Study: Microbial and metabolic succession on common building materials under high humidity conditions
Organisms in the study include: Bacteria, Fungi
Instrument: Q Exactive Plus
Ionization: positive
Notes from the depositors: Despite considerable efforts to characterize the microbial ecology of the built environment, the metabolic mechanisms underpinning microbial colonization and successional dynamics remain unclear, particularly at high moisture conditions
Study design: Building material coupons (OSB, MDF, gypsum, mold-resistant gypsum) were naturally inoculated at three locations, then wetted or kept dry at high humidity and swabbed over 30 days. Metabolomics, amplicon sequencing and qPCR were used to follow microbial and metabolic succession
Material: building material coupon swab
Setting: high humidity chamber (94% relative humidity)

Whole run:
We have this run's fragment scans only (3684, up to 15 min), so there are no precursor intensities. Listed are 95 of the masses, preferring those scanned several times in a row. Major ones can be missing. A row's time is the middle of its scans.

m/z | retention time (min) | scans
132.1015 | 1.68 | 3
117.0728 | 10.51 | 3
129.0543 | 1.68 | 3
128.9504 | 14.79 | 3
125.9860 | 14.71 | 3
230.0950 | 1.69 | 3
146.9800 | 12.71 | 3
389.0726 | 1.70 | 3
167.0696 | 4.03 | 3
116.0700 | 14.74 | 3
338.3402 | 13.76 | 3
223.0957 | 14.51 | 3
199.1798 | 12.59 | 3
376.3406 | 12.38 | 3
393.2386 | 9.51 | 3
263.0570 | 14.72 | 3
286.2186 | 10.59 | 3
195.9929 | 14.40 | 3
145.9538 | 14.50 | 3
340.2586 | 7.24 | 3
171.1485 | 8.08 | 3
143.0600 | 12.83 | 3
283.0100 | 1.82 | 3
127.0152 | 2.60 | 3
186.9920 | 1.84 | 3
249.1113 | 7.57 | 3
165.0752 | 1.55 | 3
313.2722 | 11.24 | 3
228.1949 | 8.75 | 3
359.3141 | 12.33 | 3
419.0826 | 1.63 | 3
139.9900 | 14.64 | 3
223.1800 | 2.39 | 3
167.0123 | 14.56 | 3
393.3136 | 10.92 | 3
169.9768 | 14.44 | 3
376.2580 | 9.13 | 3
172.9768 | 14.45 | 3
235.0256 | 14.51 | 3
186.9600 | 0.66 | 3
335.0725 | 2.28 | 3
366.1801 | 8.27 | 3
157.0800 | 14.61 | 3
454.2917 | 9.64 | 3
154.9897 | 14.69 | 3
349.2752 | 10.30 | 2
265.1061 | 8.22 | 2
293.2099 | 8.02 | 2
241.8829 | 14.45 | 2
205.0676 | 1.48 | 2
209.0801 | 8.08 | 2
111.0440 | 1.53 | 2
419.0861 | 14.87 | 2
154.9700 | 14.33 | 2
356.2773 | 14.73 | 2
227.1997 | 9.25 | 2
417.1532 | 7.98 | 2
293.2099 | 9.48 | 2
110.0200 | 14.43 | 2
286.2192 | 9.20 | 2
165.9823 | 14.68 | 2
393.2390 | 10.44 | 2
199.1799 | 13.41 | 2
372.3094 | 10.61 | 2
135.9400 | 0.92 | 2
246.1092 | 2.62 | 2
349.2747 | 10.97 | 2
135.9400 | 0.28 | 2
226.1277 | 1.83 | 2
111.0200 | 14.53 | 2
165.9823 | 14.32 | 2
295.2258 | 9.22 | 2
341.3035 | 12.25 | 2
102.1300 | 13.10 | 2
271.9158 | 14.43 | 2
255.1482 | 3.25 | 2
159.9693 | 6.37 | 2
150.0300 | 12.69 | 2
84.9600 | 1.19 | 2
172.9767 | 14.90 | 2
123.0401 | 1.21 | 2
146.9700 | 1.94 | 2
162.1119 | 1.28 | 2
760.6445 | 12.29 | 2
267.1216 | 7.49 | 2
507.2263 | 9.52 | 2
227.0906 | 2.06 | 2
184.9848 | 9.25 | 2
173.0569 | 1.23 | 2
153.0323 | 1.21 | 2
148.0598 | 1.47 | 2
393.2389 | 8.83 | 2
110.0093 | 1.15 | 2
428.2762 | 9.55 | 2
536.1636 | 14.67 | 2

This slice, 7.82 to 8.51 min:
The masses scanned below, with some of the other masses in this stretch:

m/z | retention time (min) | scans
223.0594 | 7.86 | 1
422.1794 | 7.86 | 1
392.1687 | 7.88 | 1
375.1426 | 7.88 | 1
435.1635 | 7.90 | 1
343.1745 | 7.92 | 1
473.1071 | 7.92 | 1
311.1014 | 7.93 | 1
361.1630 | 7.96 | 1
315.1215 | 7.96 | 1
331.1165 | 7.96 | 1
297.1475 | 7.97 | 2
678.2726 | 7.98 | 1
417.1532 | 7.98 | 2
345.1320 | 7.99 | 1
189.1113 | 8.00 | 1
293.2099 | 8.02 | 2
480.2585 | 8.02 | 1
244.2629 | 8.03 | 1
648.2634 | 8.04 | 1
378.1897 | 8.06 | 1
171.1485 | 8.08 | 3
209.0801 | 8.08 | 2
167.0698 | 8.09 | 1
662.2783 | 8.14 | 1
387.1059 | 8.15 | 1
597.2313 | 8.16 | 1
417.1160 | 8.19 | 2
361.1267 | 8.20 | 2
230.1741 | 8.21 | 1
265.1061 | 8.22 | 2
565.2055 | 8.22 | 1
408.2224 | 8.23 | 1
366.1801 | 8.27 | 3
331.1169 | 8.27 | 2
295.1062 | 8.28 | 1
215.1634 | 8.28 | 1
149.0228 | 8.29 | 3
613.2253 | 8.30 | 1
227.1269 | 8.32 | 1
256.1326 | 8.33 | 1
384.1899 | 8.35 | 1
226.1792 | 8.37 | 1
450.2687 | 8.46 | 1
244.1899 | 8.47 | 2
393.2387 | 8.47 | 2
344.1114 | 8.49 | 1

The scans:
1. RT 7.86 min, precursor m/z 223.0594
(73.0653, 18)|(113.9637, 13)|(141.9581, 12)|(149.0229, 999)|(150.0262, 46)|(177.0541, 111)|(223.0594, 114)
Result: Likely formula C11H10O5 ([M+H]+, ion C11H11O5+).
Fragment ions: 223.0594 C11H11O5+ (precursor) | 177.0541 C10H9O3+ loss of CH2O2 | 149.0229 C8H5O3+ loss of C3H6O2
Candidates for C11H10O5 [M+H]+, with the chance of each: ethyl 2-(1,3-benzodioxol-5-yl)-2-oxoacetate, CCOC(=O)C(=O)c1ccc2c(c1)OCO2 5% | 2-(2-oxopropoxycarbonyl)benzoic acid, CC(=O)COC(=O)c1ccccc1C(=O)O 4% | 2-(oxiran-2-ylmethoxycarbonyl)benzoic acid, O=C(O)c1ccccc1C(=O)OCC1CO1 3% | none of these 88%

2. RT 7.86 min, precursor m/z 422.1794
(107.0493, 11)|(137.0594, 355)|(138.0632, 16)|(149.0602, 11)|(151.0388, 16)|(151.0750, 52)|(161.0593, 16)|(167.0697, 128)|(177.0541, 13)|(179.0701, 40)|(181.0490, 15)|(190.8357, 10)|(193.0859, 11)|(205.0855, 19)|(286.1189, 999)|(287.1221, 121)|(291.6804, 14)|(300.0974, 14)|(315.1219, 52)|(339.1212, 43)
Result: Likely formula C21H24O8 ([M+NH4]+, ion C21H28NO8+).
Fragment ions: 339.1212 C20H19O5+ | 315.1219 C18H19O5+ | 286.1189 C17H18O4+• | 167.0697 C9H11O3+ | 151.0750 C9H11O2+ | 137.0594 C8H9O2+

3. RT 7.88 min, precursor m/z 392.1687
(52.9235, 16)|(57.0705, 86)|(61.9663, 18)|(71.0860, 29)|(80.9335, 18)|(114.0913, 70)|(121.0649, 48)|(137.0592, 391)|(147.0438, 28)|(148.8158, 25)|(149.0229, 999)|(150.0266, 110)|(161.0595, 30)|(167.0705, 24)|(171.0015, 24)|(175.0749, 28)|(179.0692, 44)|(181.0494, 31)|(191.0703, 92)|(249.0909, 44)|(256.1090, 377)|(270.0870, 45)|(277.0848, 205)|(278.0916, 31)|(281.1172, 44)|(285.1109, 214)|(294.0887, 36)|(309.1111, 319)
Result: Likely formula C20H22O7 ([M+NH4]+, ion C20H26NO7+).
Fragment ions: 309.1111 C19H17O4+ | 285.1109 C17H17O4+ | 281.1172 C18H17O3+ | 277.0848 C18H13O3+ | 256.1090 C16H16O3+• | 249.0909 C17H13O2+ | 191.0703 C11H11O3+ | 179.0692 C10H11O3+ | 149.0229 C8H5O3+ | 137.0592 C8H9O2+ | 121.0649 C8H9O+ | 57.0705 C4H9+

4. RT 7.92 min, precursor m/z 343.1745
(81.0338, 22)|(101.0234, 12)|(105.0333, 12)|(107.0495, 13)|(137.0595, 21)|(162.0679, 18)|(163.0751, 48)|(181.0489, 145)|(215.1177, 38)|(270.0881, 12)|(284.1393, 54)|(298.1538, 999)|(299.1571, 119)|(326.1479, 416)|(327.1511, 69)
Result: Tentatively Polonimide C, CC(C)CC1NC(=O)C(CCC(N)=O)n2c1nc1ccccc1c2=O or a related isomer (C18H22N4O3, [M+H]+).
Fragment ions: 326.1479 C18H20N3O3+ loss of NH3 | 298.1538 C17H20N3O2+ loss of CH3NO | 284.1393 C16H18N3O2+ loss of C2H5NO | 181.0489 C7H7N3O3+• | 163.0751 C10H11O2+
Candidates for C18H22N4O3 [M+H]+, with the chance of each: Polonimide C, CC(C)CC1NC(=O)C(CCC(N)=O)n2c1nc1ccccc1c2=O 41% | CCC(C)C1NC(=O)C(CCC(N)=O)n2c1nc1ccccc1c2=O 21% | none of these 38%

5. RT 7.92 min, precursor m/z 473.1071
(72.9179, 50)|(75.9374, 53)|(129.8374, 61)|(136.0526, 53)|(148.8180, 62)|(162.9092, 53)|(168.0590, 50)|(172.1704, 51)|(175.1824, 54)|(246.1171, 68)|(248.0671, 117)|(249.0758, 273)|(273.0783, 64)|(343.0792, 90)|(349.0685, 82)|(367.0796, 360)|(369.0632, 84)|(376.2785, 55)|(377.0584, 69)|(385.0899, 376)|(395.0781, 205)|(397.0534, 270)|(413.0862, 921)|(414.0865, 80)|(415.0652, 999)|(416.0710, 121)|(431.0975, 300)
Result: Likely formula C23H20O11 ([M+H]+, ion C23H21O11+).
Fragment ions: 431.0975 C21H19O10+ loss of C2H2O | 415.0652 C20H15O10+ loss of C3H6O | 413.0862 C21H17O9+ loss of C2H4O2 | 397.0534 C20H13O9+ loss of C3H8O2 | 385.0899 C20H17O8+ loss of C3H4O3 | 367.0796 C20H15O7+ | 349.0685 C20H13O6+ | 343.0792 C18H15O7+ | 249.0758 C13H13O5+ | 248.0671 C13H12O5+•

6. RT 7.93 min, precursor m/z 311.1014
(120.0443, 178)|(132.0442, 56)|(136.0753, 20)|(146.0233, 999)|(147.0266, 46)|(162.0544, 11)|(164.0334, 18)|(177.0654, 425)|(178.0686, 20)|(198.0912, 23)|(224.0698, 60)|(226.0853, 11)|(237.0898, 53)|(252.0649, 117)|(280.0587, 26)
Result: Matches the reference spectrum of Cyclopenol. Formula C17H14N2O4, ion [M+H]+, structure CN1C(=O)c2ccccc2NC(=O)C12OC2c1cccc(O)c1. (Organoheterocyclic compounds > Benzodiazepines).
Fragment ions: 280.0587 C16H10NO4+ loss of CH5N | 252.0649 C15H10NO3+ loss of C2H5NO | 226.0853 C14H12NO2+ loss of C3H3NO2 | 224.0698 C14H10NO2+ loss of C3H5NO2 | 198.0912 C13H12NO+ | 177.0654 C9H9N2O2+ | 162.0544 C9H8NO2+ | 136.0753 C8H10NO+ | 132.0442 C8H6NO+ | 120.0443 C7H6NO+

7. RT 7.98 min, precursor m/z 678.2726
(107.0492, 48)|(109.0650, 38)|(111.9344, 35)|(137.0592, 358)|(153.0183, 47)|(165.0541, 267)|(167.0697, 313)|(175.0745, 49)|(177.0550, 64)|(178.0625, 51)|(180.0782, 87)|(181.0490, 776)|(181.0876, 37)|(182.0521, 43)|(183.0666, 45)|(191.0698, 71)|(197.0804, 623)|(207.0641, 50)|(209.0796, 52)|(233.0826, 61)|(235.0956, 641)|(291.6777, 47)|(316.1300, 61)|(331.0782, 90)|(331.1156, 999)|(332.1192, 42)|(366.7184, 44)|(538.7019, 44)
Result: Likely formula C33H40O14 ([M+NH4]+, ion C33H44NO14+). Likely class: Furanoid lignans.
Fragment ions: 331.1156 C18H19O6+ | 235.0956 C13H15O4+ | 209.0796 C11H13O4+ | 207.0641 C11H11O4+ | 197.0804 C10H13O4+ | 191.0698 C11H11O3+ | 181.0490 C9H9O4+ | 177.0550 C10H9O3+ | 175.0745 C11H11O2+ | 167.0697 C9H11O3+ | 165.0541 C9H9O3+ | 153.0183 C7H5O4+ | 137.0592 C8H9O2+ | 107.0492 C7H7O+

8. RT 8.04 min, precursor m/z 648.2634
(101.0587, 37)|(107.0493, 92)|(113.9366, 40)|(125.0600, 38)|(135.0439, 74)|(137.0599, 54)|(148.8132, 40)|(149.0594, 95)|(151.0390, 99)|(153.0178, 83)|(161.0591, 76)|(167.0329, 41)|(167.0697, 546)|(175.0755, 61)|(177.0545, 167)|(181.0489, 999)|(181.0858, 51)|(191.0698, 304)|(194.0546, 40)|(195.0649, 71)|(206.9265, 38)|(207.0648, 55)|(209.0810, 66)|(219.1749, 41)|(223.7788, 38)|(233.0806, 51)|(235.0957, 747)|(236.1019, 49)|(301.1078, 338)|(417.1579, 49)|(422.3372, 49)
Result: Likely formula C32H38O13 ([M+NH4]+, ion C32H42NO13+). Likely class: Furanoid lignans.
Fragment ions: 417.1579 C15H29O13+ | 301.1078 C17H17O5+ | 235.0957 C13H15O4+ | 233.0806 C13H13O4+ | 219.1749 C15H23O+ | 209.0810 C11H13O4+ | 207.0648 C11H11O4+ | 195.0649 C10H11O4+ | 191.0698 C11H11O3+ | 181.0858 C10H13O3+ | 181.0489 C9H9O4+ | 177.0545 C10H9O3+ | 175.0755 C11H11O2+ | 167.0697 C9H11O3+ | 167.0329 C8H7O4+ | 161.0591 C10H9O2+ | 153.0178 C7H5O4+ | 151.0390 C8H7O3+ | 149.0594 C9H9O2+ | 137.0599 C8H9O2+ | 135.0439 C8H7O2+ | 107.0493 C7H7O+

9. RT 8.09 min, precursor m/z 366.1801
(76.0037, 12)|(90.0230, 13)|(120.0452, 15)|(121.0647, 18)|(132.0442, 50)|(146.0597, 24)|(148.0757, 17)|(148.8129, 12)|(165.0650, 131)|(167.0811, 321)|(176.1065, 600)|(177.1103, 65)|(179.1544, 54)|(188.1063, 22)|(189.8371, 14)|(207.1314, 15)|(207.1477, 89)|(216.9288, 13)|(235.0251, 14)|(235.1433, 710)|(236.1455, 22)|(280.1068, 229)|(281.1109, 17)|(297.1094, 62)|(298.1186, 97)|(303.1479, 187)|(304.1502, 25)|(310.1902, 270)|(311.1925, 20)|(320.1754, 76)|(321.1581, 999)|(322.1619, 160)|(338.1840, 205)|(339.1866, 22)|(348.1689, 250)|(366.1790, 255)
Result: Neutral formula C21H23N3O3 ([M+H]+); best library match Brevianamide A, SMILES CC1(C)C2CC34CCCN3C(=O)C2(CC12Nc1ccccc1C2=O)NC4=O. (Azaspirodecane derivatives).
Fragment ions: 366.1790 C21H24N3O3+ (precursor) | 348.1689 C21H22N3O2+ loss of H2O | 338.1840 C20H24N3O2+ loss of CO | 321.1581 C20H21N2O2+ loss of CH3NO | 320.1754 C20H22N3O+ loss of CH2O2 | 310.1902 C19H24N3O+ loss of C2O2 | 303.1479 C20H19N2O+ loss of CH5NO2 | 298.1186 C16H16N3O3+ loss of C5H8 | 280.1068 C16H14N3O2+ loss of C5H10O | 235.1433 C13H19N2O2+ | 188.1063 C12H14NO+ | 179.1544 C11H19N2+ | 176.1065 C11H14NO+ | 167.0811 C8H11N2O2+ | 165.0650 C8H9N2O2+ | 146.0597 C9H8NO+ | 132.0442 C8H6NO+

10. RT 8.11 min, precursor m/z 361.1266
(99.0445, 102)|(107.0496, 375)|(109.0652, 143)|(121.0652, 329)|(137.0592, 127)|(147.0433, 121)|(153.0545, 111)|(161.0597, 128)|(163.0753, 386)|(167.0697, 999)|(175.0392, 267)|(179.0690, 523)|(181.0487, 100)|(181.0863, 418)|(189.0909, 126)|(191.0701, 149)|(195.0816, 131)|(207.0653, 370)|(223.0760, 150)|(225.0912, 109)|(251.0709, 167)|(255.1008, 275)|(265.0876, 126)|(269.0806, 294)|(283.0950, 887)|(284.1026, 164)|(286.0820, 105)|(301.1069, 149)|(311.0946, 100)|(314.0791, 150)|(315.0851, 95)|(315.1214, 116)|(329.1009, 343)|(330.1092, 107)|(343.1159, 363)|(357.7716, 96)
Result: Likely formula C19H20O7 ([M+H]+, ion C19H21O7+).
Fragment ions: 343.1159 C19H19O6+ loss of H2O | 330.1092 C18H18O6+• | 329.1009 C18H17O6+ loss of CH4O | 315.1214 C18H19O5+ loss of CH2O2 | 315.0851 C17H15O6+ loss of C2H6O | 314.0791 C17H14O6+• | 301.1069 C17H17O5+ loss of C2H4O2 | 286.0820 C16H14O5+• | 284.1026 C17H16O4+• | 283.0950 C17H15O4+ loss of C2H6O3 | 269.0806 C16H13O4+ loss of C3H8O3 | 255.1008 C16H15O3+ | 251.0709 C16H11O3+ | 225.0912 C15H13O2+ | 223.0760 C15H11O2+ | 207.0653 C11H11O4+ | 191.0701 C11H11O3+ | 189.0909 C12H13O2+ | 181.0863 C10H13O3+ | 181.0487 C9H9O4+ | 175.0392 C10H7O3+ | 167.0697 C9H11O3+ | 163.0753 C10H11O2+ | 161.0597 C10H9O2+ | 153.0545 C8H9O3+ | 147.0433 C9H7O2+ | 137.0592 C8H9O2+ | 121.0652 C8H9O+ | 109.0652 C7H9O+ | 107.0496 C7H7O+ | 99.0445 C5H7O2+

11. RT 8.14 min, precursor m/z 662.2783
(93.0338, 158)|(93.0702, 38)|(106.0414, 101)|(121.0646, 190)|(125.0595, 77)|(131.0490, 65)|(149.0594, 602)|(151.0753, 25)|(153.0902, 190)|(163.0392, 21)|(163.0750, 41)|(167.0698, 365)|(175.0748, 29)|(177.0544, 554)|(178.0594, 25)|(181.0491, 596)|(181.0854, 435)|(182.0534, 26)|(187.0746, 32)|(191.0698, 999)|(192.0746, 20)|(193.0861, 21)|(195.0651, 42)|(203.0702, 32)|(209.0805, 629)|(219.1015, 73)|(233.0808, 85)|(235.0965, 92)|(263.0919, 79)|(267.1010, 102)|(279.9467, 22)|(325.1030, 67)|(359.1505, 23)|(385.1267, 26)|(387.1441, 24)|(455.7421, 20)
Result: Likely formula C33H40O13 ([M+NH4]+, ion C33H44NO13+).
Fragment ions: 267.1010 C17H15O3+ | 263.0919 C14H15O5+ | 235.0965 C13H15O4+ | 233.0808 C13H13O4+ | 219.1015 C13H15O3+ | 209.0805 C11H13O4+ | 195.0651 C10H11O4+ | 191.0698 C11H11O3+ | 181.0854 C10H13O3+ | 181.0491 C9H9O4+ | 177.0544 C10H9O3+ | 167.0698 C9H11O3+ | 163.0750 C10H11O2+ | 153.0902 C9H13O2+ | 149.0594 C9H9O2+ | 131.0490 C9H7O+ | 125.0595 C7H9O2+ | 121.0646 C8H9O+ | 106.0414 C7H6O+• | 93.0338 C6H5O+

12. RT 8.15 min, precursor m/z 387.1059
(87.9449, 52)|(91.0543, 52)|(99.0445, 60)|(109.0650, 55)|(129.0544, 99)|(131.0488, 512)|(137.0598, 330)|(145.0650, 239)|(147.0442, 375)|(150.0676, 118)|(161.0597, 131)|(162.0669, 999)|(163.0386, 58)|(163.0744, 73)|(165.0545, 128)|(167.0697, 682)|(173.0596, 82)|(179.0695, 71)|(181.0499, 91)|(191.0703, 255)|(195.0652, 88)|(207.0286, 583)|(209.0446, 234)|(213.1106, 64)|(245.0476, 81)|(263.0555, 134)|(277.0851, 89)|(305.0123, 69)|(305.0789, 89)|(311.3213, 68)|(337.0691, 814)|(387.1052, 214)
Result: The ion is C20H19O8+. Likely class: Coumarinolignans.
Fragment ions: 387.1052 C20H19O8+ (precursor) | 337.0691 C19H13O6+ | 305.0789 C19H13O4+ | 277.0851 C18H13O3+ | 263.0555 C13H11O6+ | 209.0446 C10H9O5+ | 207.0286 C10H7O5+ | 195.0652 C10H11O4+ | 191.0703 C11H11O3+ | 181.0499 C9H9O4+ | 179.0695 C10H11O3+ | 173.0596 C11H9O2+ | 167.0697 C9H11O3+ | 165.0545 C9H9O3+ | 163.0744 C10H11O2+ | 163.0386 C9H7O3+ | 162.0669 C10H10O2+• | 161.0597 C10H9O2+ | 150.0676 C9H10O2+• | 147.0442 C9H7O2+ | 145.0650 C10H9O+ | 137.0598 C8H9O2+ | 131.0488 C9H7O+ | 129.0544 C6H9O3+ | 109.0650 C7H9O+ | 99.0445 C5H7O2+ | 91.0543 C7H7+

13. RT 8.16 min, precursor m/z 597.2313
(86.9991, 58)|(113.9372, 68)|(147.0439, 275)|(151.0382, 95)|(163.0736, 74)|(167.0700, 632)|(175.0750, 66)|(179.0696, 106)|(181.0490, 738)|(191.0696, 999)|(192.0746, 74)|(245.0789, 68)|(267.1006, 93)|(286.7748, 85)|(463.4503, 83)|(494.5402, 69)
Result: The ion is C32H37O11+.
Fragment ions: 267.1006 C17H15O3+ | 191.0696 C11H11O3+ | 181.0490 C9H9O4+ | 179.0696 C10H11O3+ | 175.0750 C11H11O2+ | 167.0700 C9H11O3+ | 151.0382 C8H7O3+ | 147.0439 C9H7O2+

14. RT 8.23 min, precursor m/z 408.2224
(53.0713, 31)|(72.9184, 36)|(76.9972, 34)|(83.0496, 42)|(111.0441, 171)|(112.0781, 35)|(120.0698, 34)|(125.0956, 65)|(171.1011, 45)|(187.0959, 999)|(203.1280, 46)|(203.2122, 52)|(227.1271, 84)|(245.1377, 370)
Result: Likely formula C18H30O9 ([M+NH4]+, ion C18H34NO9+). Likely class: Carboxylic acids and derivatives.
Fragment ions: 245.1377 C12H21O5+ | 227.1271 C12H19O4+ | 203.1280 C10H19O4+ | 187.0959 C9H15O4+ | 171.1011 C9H15O3+ | 125.0956 C8H13O+ | 111.0441 C6H7O2+ | 83.0496 C5H7O+

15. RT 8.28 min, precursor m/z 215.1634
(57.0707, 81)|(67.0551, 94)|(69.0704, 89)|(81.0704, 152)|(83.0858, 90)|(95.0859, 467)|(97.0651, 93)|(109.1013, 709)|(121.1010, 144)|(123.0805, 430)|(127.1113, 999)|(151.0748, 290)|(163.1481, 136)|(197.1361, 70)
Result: Likely formula C12H22O3 ([M+H]+, ion C12H23O3+).
Fragment ions: 127.1113 C8H15O+ loss of C4H8O2 | 121.1010 C9H13+ | 109.1013 C8H13+ | 97.0651 C6H9O+ | 95.0859 C7H11+ | 83.0858 C6H11+ | 81.0704 C6H9+ | 69.0704 C5H9+ | 67.0551 C5H7+ | 57.0707 C4H9+
Candidates for C12H22O3 [M+H]+, with the chance of each: CCCCCCCC(=O)OCC=CCO (in silico) 13% | 5-oxododecanoic Acid, CCCCCCCC(=O)CCCC(=O)O 7% | (2,4,4-trimethyloxolan-2-yl)methyl 2-methylpropanoate, CC(C)C(=O)OCC1(C)CC(C)(C)CO1 3% | none of these 77%

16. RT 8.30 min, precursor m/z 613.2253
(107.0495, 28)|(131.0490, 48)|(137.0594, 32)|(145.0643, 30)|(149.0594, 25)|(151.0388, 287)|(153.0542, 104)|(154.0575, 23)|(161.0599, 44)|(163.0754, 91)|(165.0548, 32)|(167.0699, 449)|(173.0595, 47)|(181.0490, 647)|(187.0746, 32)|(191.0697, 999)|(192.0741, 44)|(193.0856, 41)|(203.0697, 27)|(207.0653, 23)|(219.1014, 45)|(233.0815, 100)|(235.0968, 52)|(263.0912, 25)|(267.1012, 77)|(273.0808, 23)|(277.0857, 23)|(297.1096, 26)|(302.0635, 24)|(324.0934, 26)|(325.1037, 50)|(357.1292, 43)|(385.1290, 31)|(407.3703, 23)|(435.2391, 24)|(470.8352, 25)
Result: Likely formula C32H36O12 ([M+H]+, ion C32H37O12+). Likely class: Furanoid lignans.
Fragment ions: 267.1012 C17H15O3+ | 235.0968 C13H15O4+ | 233.0815 C13H13O4+ | 219.1014 C13H15O3+ | 193.0856 C11H13O3+ | 191.0697 C11H11O3+ | 181.0490 C9H9O4+ | 173.0595 C11H9O2+ | 167.0699 C9H11O3+ | 163.0754 C10H11O2+ | 161.0599 C10H9O2+ | 153.0542 C8H9O3+ | 151.0388 C8H7O3+ | 131.0490 C9H7O+

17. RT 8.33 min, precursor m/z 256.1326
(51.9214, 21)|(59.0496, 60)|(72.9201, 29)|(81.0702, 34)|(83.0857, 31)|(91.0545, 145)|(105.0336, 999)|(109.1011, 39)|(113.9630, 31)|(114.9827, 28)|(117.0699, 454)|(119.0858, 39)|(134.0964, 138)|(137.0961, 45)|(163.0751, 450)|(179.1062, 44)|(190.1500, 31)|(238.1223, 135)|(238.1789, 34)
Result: Likely formula C16H17NO2 ([M+H]+, ion C16H18NO2+). Likely class: Benzene and substituted derivatives.
Fragment ions: 238.1223 C16H16NO+ loss of H2O | 179.1062 C11H15O2+ loss of C5H3N | 163.0751 C10H11O2+ loss of C6H7N | 137.0961 C9H13O+ | 134.0964 C9H12N+ | 117.0699 C9H9+ | 105.0336 C7H5O+ | 91.0545 C7H7+ | 59.0496 C3H7O+

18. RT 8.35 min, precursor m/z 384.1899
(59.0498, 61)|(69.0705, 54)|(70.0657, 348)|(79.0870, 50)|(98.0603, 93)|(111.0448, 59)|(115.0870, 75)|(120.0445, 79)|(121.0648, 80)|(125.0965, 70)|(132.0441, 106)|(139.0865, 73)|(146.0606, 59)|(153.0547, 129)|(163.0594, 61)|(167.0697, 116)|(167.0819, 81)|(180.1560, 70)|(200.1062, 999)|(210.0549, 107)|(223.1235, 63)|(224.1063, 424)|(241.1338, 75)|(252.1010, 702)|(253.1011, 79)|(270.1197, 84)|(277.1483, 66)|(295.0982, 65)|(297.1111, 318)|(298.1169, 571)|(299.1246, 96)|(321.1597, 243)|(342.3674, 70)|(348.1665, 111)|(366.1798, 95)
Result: Likely formula C21H25N3O4 ([M+H]+, ion C21H26N3O4+).
Fragment ions: 366.1798 C21H24N3O3+ loss of H2O | 321.1597 C20H21N2O2+ loss of CH5NO2 | 298.1169 C16H16N3O3+ loss of C5H10O | 297.1111 C18H17O4+ loss of C3H9N3 | 253.1011 C20H13+ | 252.1010 C16H14NO2+ | 241.1338 C15H17N2O+ | 224.1063 C15H14NO+ | 223.1235 C15H15N2+ | 210.0549 C13H8NO2+ | 200.1062 C13H14NO+ | 167.0819 C8H11N2O2+ | 167.0697 C9H11O3+ | 153.0547 C8H9O3+ | 146.0606 C9H8NO+ | 139.0865 C7H11N2O+ | 132.0441 C8H6NO+ | 125.0965 C8H13O+ | 121.0648 C8H9O+ | 120.0445 C7H6NO+ | 115.0870 C5H11N2O+ | 111.0448 C6H7O2+ | 98.0603 C5H8NO+ | 70.0657 C4H8N+ | 69.0705 C5H9+ | 59.0498 C3H7O+

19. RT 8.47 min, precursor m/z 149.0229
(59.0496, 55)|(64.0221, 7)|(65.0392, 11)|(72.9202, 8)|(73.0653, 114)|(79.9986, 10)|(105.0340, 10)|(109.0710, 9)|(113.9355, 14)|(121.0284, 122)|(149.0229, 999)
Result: The ion is C8H5O3+.

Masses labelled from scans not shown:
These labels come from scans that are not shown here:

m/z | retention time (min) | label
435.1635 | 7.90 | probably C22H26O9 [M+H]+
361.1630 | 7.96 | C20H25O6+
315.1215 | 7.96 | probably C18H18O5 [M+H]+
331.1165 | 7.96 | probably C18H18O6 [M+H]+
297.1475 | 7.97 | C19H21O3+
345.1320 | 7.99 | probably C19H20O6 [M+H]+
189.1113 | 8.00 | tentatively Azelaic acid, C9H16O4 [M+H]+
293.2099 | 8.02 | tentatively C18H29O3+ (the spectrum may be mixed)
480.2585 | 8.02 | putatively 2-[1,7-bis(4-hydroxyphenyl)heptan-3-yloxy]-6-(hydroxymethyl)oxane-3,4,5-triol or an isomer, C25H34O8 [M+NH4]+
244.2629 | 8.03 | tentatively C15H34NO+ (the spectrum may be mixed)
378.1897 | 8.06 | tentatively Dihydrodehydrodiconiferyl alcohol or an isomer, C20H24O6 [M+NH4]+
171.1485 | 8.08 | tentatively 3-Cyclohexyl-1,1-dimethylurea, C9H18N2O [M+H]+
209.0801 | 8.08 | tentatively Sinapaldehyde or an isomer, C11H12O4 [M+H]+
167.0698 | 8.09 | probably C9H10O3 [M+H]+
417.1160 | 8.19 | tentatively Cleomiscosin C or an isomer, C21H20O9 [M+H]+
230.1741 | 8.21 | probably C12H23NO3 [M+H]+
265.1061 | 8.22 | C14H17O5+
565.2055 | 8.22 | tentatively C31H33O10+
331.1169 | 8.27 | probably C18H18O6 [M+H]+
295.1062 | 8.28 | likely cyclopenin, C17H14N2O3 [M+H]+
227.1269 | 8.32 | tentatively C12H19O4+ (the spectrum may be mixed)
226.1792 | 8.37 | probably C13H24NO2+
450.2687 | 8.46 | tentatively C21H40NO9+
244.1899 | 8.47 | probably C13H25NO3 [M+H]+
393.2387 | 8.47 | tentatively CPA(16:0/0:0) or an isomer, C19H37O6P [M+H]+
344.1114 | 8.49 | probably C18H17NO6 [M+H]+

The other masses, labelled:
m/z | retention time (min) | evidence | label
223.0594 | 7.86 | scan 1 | probably C11H10O5 [M+H]+
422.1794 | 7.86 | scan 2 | probably C21H24O8 [M+NH4]+
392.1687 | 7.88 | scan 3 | probably C20H22O7 [M+NH4]+
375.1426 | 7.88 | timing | probably [M+H]+ of the molecule that gives 392.1687 (C20H22O7)
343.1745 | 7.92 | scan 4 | tentatively Polonimide C or an isomer, C18H22N4O3 [M+H]+
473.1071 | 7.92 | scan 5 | probably C23H20O11 [M+H]+
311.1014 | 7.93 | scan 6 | putatively Cyclopenol, C17H14N2O4 [M+H]+
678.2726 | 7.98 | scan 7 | probably C33H40O14 [M+NH4]+
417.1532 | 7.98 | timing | probably [M+H-H2O]+ of the molecule that gives 435.1635 (C22H26O9)
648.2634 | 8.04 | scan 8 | probably C32H38O13 [M+NH4]+
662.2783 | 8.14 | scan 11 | probably C33H40O13 [M+NH4]+
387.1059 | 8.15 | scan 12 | C20H19O8+
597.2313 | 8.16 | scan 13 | C32H37O11+
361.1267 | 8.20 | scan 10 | probably C19H20O7 [M+H]+
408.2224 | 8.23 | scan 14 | probably C18H30O9 [M+NH4]+
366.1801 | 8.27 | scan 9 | putatively Brevianamide A, C21H23N3O3 [M+H]+
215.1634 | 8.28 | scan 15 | probably C12H22O3 [M+H]+
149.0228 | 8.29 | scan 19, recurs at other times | probably C8H5O3+ (perhaps background, or a peak's tail)
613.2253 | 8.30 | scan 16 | probably C32H36O12 [M+H]+
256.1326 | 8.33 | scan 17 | probably C16H17NO2 [M+H]+
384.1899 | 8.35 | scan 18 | probably C21H25N3O4 [M+H]+

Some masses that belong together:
- At 7.88 min, 2 masses probably come from one molecule, C20H22O7: 392.1687 [M+NH4]+ and 375.1426 [M+H]+.
- At 7.90 min, 2 masses probably come from one molecule, C22H26O9: 435.1635 [M+H]+ and 417.1532 [M+H-H2O]+.